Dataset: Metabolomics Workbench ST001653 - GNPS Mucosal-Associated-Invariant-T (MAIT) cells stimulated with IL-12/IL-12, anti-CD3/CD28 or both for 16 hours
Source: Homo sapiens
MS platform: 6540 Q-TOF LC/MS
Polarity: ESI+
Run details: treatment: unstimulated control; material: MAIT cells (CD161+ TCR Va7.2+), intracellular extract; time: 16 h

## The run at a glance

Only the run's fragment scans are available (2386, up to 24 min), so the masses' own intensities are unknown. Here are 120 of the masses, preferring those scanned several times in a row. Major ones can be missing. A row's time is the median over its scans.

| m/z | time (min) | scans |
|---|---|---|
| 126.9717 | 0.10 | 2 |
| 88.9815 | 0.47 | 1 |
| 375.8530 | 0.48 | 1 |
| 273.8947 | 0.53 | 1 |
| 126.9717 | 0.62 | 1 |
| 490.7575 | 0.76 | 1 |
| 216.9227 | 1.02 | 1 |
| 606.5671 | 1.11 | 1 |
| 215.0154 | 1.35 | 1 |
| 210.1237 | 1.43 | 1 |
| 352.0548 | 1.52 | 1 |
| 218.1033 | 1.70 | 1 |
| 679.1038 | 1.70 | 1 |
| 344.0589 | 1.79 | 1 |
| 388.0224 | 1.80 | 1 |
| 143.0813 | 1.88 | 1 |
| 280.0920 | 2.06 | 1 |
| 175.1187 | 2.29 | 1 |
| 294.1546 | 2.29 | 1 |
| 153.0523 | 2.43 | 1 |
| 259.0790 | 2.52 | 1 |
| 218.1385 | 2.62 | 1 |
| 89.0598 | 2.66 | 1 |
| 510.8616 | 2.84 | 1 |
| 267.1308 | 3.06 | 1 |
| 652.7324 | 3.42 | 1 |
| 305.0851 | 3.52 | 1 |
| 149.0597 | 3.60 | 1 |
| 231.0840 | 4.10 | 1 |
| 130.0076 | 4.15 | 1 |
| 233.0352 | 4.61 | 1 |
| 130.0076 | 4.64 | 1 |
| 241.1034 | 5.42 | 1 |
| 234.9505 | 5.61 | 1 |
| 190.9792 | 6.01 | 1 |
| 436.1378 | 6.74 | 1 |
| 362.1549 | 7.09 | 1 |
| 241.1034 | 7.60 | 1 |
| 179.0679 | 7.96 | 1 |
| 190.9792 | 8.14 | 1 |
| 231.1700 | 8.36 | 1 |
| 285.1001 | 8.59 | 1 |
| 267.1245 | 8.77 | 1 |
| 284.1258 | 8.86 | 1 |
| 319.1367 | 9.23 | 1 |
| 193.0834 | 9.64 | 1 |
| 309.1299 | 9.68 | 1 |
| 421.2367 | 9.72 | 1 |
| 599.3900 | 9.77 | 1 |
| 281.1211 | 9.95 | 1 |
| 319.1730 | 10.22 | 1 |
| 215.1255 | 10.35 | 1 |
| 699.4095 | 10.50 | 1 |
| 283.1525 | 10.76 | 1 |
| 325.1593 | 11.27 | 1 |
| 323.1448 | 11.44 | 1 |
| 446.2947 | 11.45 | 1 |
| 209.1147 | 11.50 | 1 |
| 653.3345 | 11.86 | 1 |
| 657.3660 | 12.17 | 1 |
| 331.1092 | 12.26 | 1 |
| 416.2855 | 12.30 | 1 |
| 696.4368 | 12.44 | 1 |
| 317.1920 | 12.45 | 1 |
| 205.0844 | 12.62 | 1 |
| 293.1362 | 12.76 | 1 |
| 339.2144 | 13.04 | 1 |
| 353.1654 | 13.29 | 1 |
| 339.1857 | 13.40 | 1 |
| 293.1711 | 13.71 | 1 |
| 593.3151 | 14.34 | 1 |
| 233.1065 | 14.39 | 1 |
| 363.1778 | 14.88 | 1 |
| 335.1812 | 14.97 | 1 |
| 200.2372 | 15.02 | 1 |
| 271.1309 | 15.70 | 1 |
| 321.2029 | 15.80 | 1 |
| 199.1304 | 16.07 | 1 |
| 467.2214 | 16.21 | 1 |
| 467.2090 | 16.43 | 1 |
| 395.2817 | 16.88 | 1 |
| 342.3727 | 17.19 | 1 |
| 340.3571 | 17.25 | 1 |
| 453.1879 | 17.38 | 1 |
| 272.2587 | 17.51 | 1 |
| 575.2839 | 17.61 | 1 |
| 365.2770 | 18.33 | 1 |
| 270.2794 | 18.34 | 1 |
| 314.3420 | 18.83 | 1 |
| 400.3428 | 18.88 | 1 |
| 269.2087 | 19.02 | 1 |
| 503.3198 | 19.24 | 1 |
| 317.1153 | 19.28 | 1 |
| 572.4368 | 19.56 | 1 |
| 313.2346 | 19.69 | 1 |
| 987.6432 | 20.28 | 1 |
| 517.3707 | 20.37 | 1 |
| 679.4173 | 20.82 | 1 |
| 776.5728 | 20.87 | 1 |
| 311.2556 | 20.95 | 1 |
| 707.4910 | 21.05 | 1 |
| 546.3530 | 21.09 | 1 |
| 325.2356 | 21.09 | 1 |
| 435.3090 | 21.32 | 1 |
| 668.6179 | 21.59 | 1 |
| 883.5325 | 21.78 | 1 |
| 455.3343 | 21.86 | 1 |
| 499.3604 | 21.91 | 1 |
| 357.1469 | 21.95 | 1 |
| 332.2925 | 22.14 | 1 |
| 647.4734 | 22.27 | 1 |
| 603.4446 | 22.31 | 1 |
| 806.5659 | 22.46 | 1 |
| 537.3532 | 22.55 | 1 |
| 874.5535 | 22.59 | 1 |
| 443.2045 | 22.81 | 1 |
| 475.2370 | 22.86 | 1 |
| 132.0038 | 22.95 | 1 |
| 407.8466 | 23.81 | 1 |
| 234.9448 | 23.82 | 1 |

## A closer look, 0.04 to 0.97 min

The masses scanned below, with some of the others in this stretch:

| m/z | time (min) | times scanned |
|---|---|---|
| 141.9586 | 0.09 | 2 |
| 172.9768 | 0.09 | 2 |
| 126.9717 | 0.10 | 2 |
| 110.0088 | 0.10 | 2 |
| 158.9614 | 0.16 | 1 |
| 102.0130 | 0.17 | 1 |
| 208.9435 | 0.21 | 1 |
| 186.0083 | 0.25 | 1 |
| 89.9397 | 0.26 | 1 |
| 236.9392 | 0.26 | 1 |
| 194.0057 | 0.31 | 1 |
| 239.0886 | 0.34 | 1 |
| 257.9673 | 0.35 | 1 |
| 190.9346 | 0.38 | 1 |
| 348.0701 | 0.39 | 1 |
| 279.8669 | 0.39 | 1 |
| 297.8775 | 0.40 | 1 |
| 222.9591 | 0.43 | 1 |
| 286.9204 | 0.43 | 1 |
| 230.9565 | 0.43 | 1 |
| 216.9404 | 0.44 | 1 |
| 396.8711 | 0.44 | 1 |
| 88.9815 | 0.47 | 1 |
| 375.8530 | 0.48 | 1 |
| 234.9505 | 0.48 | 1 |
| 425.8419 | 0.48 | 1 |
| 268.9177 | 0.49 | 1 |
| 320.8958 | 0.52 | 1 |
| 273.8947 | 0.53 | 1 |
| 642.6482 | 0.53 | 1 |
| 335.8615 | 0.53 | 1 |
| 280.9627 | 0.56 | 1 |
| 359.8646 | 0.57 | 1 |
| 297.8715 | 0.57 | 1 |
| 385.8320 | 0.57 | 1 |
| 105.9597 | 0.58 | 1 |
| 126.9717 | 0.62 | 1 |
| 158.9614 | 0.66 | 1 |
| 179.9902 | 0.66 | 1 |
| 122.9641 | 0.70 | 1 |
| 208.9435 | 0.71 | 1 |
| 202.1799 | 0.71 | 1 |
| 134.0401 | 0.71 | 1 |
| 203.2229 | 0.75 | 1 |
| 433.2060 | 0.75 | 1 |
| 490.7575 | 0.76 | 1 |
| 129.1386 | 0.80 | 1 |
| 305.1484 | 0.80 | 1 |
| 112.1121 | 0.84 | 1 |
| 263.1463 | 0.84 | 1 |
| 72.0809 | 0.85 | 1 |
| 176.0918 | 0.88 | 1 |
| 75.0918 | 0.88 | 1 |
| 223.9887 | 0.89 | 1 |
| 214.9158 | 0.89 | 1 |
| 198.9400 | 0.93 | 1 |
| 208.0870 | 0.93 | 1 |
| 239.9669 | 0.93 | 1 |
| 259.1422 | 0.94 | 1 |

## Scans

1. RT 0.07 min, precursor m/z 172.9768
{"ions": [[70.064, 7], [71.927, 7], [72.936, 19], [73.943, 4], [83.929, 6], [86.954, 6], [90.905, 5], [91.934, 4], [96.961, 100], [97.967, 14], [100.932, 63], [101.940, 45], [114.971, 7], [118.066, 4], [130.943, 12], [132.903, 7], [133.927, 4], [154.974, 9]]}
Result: Reads as inorganic or metal-containing ion.

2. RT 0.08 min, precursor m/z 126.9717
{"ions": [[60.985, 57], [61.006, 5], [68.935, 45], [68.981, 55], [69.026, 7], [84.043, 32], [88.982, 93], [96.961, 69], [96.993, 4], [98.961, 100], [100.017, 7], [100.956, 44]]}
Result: Reads as inorganic or metal-containing ion.

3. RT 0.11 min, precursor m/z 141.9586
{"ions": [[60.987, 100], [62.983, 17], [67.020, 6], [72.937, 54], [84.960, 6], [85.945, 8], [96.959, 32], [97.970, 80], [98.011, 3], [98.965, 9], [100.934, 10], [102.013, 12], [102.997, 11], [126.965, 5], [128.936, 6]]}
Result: Reads as inorganic or metal-containing ion.

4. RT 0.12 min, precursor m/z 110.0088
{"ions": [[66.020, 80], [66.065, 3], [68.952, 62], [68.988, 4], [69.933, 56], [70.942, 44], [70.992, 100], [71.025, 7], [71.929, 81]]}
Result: Reads as inorganic or metal-containing ion. This scan alone may not settle the call.

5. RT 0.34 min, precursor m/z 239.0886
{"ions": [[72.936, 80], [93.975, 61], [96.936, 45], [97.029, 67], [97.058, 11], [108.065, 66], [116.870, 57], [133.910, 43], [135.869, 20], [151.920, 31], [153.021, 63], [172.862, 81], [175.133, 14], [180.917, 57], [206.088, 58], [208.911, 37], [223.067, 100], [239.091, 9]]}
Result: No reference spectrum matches. No confident formula. Fragments with one fitting formula: 108.065 C3H10NO3+, 97.029 C5H5O2+.

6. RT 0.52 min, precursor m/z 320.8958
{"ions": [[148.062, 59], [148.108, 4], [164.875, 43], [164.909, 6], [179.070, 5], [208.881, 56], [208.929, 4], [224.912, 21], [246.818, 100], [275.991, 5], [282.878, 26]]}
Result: Reads as inorganic or metal-containing ion.

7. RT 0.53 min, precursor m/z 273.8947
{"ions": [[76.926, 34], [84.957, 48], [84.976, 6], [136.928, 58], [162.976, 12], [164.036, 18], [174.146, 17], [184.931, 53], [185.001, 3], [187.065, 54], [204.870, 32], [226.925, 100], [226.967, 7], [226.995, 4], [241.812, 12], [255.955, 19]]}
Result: Reads as inorganic or metal-containing ion.

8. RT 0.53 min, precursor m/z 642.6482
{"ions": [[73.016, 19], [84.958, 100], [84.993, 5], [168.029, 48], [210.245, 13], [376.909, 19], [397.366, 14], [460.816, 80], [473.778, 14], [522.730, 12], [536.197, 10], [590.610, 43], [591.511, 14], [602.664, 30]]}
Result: Reads as inorganic or metal-containing ion.

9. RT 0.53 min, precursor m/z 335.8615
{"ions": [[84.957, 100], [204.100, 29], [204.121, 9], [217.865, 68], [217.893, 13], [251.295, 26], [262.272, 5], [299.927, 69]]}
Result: Reads as inorganic or metal-containing ion.

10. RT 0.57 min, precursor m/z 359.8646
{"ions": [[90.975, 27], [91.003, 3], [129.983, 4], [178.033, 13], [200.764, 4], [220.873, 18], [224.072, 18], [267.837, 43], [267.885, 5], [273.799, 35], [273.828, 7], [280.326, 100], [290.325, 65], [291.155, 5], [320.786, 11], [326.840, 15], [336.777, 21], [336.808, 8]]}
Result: Reads as inorganic or metal-containing ion.

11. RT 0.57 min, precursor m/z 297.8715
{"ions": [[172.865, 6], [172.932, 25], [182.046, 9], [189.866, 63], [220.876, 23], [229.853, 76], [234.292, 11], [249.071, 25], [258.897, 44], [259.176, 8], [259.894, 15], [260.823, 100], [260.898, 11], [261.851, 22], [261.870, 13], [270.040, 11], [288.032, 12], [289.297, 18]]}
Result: Reads as inorganic or metal-containing ion.

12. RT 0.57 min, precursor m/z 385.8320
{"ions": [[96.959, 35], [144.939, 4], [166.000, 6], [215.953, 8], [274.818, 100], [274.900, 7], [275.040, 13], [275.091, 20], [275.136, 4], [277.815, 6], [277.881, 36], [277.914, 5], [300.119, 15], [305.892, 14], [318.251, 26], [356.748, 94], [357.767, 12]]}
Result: Reads as inorganic or metal-containing ion.

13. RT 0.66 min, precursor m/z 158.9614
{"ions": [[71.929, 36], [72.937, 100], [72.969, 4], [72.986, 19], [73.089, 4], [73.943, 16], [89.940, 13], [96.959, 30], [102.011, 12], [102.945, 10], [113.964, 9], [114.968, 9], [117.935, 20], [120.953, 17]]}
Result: Reads as salt cluster ion.

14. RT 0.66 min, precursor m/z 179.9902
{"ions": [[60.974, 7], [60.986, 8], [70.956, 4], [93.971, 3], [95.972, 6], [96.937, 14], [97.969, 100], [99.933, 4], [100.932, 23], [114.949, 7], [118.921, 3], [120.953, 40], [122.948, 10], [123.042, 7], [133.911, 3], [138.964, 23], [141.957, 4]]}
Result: Reads as inorganic or metal-containing ion.

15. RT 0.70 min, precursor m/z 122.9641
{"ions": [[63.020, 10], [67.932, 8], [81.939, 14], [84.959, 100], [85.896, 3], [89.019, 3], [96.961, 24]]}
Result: Reads as inorganic or metal-containing ion.

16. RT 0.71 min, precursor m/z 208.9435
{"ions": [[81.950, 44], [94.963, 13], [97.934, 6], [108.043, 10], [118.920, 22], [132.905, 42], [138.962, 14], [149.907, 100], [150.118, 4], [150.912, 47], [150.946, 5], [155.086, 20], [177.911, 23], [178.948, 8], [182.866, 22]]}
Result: Reads as inorganic or metal-containing ion.

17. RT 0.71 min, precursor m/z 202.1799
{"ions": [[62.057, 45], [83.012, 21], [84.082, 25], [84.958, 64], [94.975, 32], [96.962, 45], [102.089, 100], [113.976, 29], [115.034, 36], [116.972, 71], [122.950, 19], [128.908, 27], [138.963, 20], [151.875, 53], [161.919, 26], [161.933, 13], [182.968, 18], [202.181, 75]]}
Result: Ion formula probably C11H24NO2+. Much of the strong signal is not assigned to this ion.

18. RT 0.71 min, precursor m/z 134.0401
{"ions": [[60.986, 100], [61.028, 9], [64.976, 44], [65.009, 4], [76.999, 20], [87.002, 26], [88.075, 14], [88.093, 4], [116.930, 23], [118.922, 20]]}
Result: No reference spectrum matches. No confident formula. Fragments with one fitting formula: 61.028 C2H5O2+.

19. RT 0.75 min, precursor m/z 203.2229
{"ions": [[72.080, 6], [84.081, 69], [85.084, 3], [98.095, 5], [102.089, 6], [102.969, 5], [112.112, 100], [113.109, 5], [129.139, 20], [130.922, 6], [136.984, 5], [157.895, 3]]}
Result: Likely Spermine, NCCCNCCCCNCCCN (C10H26N4, [M+H]+). Much of the strong signal is not assigned to this ion.

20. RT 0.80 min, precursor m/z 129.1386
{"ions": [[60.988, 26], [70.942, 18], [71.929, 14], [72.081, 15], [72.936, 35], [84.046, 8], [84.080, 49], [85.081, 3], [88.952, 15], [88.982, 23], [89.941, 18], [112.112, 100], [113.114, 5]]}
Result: Ion formula C7H17N2+; adduct and structure open. Possibly formed in the source.

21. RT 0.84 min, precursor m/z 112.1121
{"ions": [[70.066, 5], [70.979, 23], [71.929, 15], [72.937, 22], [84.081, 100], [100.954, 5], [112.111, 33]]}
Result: Ion formula C7H14N+; adduct and structure open.
Peaks: 70.066 = C4H8N+ loss of C3H6; 84.081 = C5H10N+ loss of C2H4; 112.111 = C7H14N+ (precursor)
Structure candidates for C7H14N [M]+, most likely first: 4-azoniaspiro[3.4]octane, C1CC[N+]2(C1)CCC2, p=0.30; 1-ethyl-1-azoniabicyclo[3.1.0]hexane, CC[N+]12CCCC1C2, p=0.05; none of these, p=0.65

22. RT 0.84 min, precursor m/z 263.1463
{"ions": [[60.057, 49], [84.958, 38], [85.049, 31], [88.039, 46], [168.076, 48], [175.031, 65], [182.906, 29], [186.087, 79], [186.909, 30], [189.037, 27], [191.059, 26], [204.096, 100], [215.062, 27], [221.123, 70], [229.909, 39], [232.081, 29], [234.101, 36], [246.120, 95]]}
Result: Ion C8H19N6O4+, likely [M+H]+ of C8H18N6O4; structure open.
Peaks: 88.039 = C3H6NO2+; 168.076 = C7H10N3O2+; 186.087 = C7H12N3O3+ loss of CH7N3O; 221.123 = C7H17N4O4+ loss of CH2N2; 246.120 = C8H16N5O4+ loss of NH3
Structure candidates for C8H18N6O4 [M+H]+, most likely first: Streptidine, NC(N)=NC1C(O)C(O)C(O)C(N=C(N)N)C1O, p=0.39; NC(N)=NCC1OC(O)C(N=C(N)N)C(O)C1O, p=0.11; NN=CNC1C(O)C(O)C(O)C(N=C(N)N)C1O, p=0.07; none of these, p=0.43

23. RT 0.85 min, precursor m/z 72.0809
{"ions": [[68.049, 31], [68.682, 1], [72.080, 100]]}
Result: Ion formula C4H10N+; adduct and structure open. This scan alone may not settle the call.

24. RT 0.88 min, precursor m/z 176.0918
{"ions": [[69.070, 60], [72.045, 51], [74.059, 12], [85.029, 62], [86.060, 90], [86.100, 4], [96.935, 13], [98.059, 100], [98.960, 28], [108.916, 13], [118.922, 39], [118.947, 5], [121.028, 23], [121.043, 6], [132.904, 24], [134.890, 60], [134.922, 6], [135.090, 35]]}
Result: Ion C7H14NO4+, likely [M+H]+ of C7H13NO4; structure open.

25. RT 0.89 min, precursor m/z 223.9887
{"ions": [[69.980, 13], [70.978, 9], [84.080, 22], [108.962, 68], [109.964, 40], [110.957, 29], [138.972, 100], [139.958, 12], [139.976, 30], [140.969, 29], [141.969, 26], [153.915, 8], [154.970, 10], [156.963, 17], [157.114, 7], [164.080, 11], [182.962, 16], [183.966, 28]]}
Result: Reads as inorganic or metal-containing ion.

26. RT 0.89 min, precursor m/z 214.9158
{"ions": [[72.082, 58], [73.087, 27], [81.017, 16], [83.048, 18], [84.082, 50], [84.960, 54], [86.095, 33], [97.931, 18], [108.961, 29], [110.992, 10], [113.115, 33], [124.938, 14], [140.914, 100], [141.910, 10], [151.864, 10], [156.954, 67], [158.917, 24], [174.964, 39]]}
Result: Reads as inorganic or metal-containing ion. This scan alone may not settle the call.

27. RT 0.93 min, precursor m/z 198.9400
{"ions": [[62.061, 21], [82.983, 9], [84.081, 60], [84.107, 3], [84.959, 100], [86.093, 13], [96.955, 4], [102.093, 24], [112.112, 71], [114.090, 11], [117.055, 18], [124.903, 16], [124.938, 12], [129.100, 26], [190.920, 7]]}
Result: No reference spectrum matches. No confident formula.

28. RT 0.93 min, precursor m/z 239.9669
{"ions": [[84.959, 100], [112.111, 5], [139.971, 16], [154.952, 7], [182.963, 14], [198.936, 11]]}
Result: Reads as inorganic or metal-containing ion.

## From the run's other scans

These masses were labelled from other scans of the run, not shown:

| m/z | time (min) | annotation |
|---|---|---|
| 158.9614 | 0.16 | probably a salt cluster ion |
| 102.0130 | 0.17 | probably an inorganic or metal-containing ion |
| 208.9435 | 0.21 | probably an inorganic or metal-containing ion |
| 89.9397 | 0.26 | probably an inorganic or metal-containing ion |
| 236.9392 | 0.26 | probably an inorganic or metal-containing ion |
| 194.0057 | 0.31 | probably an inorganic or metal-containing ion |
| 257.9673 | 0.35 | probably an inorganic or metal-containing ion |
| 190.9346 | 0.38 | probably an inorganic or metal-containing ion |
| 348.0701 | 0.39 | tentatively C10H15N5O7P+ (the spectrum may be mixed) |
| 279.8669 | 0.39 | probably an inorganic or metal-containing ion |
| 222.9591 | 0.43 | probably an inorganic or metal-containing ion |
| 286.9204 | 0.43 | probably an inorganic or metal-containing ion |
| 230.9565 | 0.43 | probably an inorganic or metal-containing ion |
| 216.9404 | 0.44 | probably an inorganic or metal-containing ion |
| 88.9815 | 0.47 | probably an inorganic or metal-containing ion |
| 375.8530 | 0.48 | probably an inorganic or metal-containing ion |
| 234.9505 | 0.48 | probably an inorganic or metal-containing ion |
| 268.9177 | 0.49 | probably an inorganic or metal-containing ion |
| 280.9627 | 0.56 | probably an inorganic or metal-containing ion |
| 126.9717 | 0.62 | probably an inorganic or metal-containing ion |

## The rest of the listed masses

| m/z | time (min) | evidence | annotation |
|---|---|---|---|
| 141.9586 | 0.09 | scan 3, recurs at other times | probably an inorganic or metal-containing ion (perhaps background, or a peak's tail) |
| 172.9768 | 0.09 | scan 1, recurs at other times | probably an inorganic or metal-containing ion (perhaps background, or a peak's tail) |
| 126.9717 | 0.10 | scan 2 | probably an inorganic or metal-containing ion |
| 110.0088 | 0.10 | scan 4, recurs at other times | probably an inorganic or metal-containing ion (perhaps background, or a peak's tail) |
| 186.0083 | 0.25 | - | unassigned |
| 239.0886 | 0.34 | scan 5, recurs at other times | unassigned (perhaps background, or a peak's tail) |
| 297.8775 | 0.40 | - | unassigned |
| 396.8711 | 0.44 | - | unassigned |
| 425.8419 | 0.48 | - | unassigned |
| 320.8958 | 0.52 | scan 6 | probably an inorganic or metal-containing ion |
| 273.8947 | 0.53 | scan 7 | probably an inorganic or metal-containing ion |
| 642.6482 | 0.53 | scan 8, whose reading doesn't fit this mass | unassigned |
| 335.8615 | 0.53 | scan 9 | probably an inorganic or metal-containing ion |
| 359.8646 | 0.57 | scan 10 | probably an inorganic or metal-containing ion |
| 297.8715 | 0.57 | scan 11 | probably an inorganic or metal-containing ion |
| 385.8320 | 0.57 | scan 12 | probably an inorganic or metal-containing ion |
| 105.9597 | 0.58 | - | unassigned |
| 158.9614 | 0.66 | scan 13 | probably a salt cluster ion |
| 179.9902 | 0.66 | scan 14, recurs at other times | probably an inorganic or metal-containing ion (perhaps background, or a peak's tail) |
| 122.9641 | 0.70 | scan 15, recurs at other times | probably an inorganic or metal-containing ion (perhaps background, or a peak's tail) |
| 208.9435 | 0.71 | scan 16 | probably an inorganic or metal-containing ion |
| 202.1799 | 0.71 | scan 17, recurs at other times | tentatively C11H24NO2+ (the spectrum may be mixed) (perhaps background, or a peak's tail) |
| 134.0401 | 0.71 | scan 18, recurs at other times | unassigned (perhaps background, or a peak's tail) |
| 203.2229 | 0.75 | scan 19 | likely Spermine, C10H26N4 [M+H]+ (the spectrum may be mixed) |
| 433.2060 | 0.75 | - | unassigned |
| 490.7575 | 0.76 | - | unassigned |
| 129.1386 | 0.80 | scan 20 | probably C7H17N2+ |
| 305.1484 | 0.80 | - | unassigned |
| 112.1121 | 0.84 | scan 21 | C7H14N+ |
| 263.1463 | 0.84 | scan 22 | probably C8H18N6O4 [M+H]+ |
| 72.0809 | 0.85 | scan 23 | probably C4H10N+ |
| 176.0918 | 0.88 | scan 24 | probably C7H13NO4 [M+H]+ |
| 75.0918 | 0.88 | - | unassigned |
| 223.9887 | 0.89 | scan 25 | probably an inorganic or metal-containing ion |
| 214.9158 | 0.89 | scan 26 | probably an inorganic or metal-containing ion |
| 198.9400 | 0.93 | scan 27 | unassigned |
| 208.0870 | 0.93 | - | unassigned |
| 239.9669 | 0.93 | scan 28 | probably an inorganic or metal-containing ion |
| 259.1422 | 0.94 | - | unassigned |